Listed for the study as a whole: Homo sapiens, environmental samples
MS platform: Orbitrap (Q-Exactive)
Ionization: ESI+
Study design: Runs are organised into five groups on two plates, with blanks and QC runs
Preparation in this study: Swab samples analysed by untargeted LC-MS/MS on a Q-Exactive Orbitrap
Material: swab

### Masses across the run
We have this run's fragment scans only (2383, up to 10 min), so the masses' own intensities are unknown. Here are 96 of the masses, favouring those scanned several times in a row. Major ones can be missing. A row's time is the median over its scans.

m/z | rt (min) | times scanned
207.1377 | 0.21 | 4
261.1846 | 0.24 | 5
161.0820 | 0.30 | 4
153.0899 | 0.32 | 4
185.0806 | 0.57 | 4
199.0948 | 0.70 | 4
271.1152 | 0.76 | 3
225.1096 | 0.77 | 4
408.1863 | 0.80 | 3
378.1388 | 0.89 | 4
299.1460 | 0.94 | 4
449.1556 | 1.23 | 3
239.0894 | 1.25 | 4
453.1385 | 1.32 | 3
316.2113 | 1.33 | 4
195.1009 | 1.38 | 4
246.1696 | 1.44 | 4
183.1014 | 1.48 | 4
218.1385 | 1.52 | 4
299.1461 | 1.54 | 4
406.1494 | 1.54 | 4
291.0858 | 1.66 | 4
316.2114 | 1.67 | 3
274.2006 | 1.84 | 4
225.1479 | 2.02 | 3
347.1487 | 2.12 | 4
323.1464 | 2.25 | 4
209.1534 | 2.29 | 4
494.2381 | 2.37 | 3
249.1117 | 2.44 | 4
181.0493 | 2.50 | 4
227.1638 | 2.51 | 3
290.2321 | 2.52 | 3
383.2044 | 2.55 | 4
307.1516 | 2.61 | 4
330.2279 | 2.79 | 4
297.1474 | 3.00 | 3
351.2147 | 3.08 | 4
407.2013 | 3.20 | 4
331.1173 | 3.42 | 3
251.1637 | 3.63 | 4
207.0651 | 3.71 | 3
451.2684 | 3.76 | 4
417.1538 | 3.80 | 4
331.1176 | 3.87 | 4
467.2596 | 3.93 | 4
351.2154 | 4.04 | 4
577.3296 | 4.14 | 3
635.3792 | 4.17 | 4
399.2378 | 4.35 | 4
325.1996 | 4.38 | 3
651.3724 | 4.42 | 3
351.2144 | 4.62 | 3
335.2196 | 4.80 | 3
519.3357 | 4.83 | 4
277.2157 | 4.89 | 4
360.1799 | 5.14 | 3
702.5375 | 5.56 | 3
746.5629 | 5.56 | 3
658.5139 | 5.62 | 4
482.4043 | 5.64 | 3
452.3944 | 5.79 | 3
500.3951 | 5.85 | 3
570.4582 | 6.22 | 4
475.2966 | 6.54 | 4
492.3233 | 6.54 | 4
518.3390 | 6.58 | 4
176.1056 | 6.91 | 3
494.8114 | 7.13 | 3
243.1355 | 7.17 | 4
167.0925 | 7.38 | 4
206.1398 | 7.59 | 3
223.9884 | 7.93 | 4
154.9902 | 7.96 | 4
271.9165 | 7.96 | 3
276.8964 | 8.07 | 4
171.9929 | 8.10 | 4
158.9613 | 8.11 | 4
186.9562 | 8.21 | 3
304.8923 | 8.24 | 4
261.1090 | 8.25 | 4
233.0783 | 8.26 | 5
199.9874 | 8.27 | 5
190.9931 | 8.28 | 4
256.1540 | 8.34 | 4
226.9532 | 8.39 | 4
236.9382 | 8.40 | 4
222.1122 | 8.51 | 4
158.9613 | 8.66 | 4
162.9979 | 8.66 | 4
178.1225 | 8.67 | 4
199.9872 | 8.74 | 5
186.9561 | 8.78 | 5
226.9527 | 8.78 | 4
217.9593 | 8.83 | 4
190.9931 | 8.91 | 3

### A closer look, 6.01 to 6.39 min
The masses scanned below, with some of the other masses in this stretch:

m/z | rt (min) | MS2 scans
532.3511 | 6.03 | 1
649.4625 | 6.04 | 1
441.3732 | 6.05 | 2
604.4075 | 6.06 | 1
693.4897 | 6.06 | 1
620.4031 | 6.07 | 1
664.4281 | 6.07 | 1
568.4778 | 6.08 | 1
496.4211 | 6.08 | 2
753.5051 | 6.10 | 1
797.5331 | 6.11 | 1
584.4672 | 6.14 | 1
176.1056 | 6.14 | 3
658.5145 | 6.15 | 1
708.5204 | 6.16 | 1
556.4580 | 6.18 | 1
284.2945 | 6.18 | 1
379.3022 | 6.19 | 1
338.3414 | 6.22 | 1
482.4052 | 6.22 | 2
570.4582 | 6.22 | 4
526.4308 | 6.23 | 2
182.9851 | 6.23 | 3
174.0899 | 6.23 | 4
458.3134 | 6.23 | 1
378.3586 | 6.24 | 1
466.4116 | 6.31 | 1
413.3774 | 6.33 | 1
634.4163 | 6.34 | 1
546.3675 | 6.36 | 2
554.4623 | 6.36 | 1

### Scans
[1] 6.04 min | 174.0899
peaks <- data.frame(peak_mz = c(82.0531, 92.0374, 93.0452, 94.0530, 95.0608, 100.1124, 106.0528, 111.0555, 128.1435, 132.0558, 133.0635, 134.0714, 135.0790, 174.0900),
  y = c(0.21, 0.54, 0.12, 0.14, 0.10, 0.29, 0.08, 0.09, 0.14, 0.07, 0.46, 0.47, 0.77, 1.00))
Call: Small ions: 134.0714 C7H8N3+, 132.0558 C7H6N3+, 95.0608 C5H7N2+.

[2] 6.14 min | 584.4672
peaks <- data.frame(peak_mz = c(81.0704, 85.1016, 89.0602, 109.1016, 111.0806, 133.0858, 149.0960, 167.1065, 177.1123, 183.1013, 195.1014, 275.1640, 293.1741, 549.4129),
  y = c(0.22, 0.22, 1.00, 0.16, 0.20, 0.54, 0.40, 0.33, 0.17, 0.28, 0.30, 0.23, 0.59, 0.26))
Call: Small ions: 111.0806 C7H11O+, 109.1016 C8H13+, 89.0602 C4H9O2+, 85.1016 C6H13+, 81.0704 C6H9+. Often a marker: 89.0602 (polyethylene glycol unit); isomers are possible.

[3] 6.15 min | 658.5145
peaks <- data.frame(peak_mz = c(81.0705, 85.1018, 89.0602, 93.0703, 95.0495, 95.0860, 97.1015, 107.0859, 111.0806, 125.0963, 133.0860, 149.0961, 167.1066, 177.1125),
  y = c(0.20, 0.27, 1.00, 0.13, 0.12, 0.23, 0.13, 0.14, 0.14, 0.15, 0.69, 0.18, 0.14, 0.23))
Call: Small ions: 111.0806 C7H11O+, 107.0859 C8H11+, 97.1015 C7H13+, 95.0860 C7H11+, 95.0495 C6H7O+, 93.0703 C7H9+, 89.0602 C4H9O2+, 85.1018 C6H13+. Often a marker: 89.0602 (polyethylene glycol unit); isomers are possible.

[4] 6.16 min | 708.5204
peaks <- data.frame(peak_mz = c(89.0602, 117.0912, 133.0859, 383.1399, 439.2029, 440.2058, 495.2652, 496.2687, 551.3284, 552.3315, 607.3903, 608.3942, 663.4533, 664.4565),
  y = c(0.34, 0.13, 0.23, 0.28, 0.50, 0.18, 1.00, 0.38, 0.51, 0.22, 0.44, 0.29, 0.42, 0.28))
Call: Small ions: 117.0912 C6H13O2+, 89.0602 C4H9O2+. Often a marker: 89.0602 (polyethylene glycol unit); isomers are possible.

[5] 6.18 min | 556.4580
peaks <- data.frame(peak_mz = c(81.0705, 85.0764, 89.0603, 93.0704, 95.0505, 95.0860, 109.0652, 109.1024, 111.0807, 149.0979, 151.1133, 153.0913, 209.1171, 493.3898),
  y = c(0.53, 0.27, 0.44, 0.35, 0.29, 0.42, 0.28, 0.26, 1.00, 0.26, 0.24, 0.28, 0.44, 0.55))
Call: Small ions: 111.0807 C7H11O+, 109.0652 C7H9O+, 95.0860 C7H11+, 93.0704 C7H9+, 89.0603 C4H9O2+, 85.0764 C4H9N2+, 81.0705 C6H9+. Often a marker: 89.0603 (polyethylene glycol unit); isomers are possible.

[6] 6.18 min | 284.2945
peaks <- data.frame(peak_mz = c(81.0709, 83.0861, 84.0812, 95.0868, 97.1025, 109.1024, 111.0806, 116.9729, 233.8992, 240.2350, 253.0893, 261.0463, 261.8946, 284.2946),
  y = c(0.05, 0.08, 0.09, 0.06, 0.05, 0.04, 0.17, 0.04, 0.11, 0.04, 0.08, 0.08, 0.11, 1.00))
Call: Ion C18H38NO+, likely [M+H]+ of C18H37NO; structure open.

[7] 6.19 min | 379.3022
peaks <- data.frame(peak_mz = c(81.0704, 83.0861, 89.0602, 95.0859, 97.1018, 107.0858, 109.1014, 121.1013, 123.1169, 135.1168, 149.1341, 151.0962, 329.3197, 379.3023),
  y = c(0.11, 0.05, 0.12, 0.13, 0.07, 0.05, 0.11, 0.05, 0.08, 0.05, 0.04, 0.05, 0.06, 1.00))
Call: Small ions: 135.1168 C10H15+, 123.1169 C9H15+, 109.1014 C8H13+, 107.0858 C8H11+, 95.0859 C7H11+, 89.0602 C4H9O2+, 83.0861 C6H11+, 81.0704 C6H9+. Often a marker: 89.0602 (polyethylene glycol unit); isomers are possible.

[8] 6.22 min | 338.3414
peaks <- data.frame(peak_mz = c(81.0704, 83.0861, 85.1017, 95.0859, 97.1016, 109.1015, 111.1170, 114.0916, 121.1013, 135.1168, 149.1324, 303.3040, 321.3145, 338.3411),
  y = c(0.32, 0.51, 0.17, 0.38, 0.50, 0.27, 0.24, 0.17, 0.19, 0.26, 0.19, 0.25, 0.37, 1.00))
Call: Ion C22H44NO+, likely [M+H]+ of C22H43NO; structure open. Confidence 0.97. Class: Fatty Acyls.
Assigned peaks: 338.3411: C22H44NO+ precursor; 321.3145: C22H41O+ (NH3 lost); 303.3040: C22H39+ (H2O + NH3 lost); 149.1324: C11H17+; 135.1168: C10H15+; 114.0916: C6H12NO+; 111.1170: C8H15+; 109.1015: C8H13+; 97.1016: C7H13+; 95.0859: C7H11+; 85.1017: C6H13+; 83.0861: C6H11+; 81.0704: C6H9+

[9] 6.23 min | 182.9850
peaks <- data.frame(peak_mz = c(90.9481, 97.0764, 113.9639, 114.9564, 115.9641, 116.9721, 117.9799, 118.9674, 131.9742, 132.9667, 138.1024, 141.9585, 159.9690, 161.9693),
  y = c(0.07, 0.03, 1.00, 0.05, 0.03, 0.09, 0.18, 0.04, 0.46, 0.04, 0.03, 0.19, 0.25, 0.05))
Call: Likely inorganic or metal-containing ion. Confidence 0.80.

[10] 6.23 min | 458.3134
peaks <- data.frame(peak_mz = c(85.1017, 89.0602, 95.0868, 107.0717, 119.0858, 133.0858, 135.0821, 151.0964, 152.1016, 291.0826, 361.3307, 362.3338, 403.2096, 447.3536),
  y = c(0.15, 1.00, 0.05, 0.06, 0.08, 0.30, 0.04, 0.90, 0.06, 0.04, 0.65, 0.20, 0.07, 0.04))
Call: Likely 2-[2-(2-pentadecoxyethoxy)ethoxy]ethyl hydrogen sulfate, CCCCCCCCCCCCCCCOCCOCCOCCOS(=O)(=O)O or a close isomer (C21H44O7S, [M+NH4]+). Confidence 0.70. Class: Organic sulfuric acids and derivatives.
Assigned peaks: 361.3307: C21H45O4+ (H3NO3S lost); 151.0964: C6H15O4+; 119.0858: C9H11+; 89.0602: C4H9O2+; 85.1017: C6H13+

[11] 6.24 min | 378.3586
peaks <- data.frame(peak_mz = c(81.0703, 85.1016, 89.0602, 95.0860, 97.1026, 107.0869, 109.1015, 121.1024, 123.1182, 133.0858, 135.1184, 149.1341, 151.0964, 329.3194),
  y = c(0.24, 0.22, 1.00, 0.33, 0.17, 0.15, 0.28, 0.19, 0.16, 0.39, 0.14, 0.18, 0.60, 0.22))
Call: Tentative composition C21H48NO4+. A better scan would help confirm this. Confidence 0.52.
Structure candidates for C21H44O4 [M+NH4]+, most likely first: 2-[2-(2-pentadecoxyethoxy)ethoxy]ethanol, CCCCCCCCCCCCCCCOCCOCCOCCO: 0.29; not listed: 0.71
Assigned peaks: 151.0964: C6H15O4+; 109.1015: C8H13+; 95.0860: C7H11+; 85.1016: C6H13+; 81.0703: C6H9+

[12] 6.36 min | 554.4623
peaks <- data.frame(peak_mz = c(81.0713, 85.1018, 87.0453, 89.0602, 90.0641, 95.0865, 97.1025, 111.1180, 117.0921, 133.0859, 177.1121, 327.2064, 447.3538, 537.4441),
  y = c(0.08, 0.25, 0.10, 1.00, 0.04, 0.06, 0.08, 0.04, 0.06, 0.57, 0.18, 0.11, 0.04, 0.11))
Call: Ion C29H64NO8+, likely [M+NH4]+ of C29H60O8; structure open. Confidence 0.92. Class: Organooxygen compounds. A better scan would help confirm this.
Structure candidates for C29H60O8 [M+NH4]+, most likely first: CCCCCCCCCCCCOCCOCCOCCOCCOCCOCCOCCOC(C)C: 0.27; CCCCCCCCCCCCOCCOCCOCCOCCOCCOCCOCCOCCC (in silico): 0.05; not listed: 0.68
Assigned peaks: 95.0865: C7H11+; 85.1018: C6H13+

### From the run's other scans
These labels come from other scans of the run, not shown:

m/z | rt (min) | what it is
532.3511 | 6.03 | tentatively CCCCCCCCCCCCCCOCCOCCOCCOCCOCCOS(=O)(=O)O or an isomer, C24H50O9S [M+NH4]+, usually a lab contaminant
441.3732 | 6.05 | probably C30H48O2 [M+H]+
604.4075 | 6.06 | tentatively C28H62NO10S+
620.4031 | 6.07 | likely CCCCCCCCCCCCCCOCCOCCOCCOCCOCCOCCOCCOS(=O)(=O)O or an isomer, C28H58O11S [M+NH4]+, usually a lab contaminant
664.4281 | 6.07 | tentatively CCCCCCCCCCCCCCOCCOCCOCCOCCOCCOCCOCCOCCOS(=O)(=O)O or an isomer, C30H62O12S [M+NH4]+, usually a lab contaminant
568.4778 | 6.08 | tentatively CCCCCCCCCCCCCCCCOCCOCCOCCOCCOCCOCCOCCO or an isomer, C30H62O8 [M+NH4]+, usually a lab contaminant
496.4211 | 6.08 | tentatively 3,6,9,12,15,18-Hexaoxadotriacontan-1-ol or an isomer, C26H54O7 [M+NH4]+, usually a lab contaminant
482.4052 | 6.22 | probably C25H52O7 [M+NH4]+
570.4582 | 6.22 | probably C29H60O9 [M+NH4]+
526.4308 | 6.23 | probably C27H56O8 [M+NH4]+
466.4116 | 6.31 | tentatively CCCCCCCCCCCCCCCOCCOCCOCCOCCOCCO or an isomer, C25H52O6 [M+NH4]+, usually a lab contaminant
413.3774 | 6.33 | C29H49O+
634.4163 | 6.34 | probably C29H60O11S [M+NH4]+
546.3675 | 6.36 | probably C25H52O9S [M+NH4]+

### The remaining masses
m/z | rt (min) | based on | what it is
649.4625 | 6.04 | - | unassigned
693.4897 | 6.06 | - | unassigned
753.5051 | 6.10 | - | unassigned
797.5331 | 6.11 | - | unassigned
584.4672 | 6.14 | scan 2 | unassigned
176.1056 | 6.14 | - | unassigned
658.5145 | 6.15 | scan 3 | unassigned
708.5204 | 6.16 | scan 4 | unassigned
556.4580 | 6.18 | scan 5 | unassigned
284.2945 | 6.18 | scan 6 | probably C18H37NO [M+H]+
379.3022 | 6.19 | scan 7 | unassigned
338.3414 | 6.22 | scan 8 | probably C22H43NO [M+H]+
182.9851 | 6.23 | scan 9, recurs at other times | probably an inorganic or metal-containing ion (perhaps background, or a peak's tail)
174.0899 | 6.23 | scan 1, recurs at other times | unassigned (perhaps background, or a peak's tail)
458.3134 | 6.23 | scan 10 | likely 2-[2-(2-pentadecoxyethoxy)ethoxy]ethyl hydrogen sulfate or an isomer, C21H44O7S [M+NH4]+, usually a lab contaminant
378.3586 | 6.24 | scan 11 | tentatively C21H48NO4+
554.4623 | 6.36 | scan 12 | probably C29H60O8 [M+NH4]+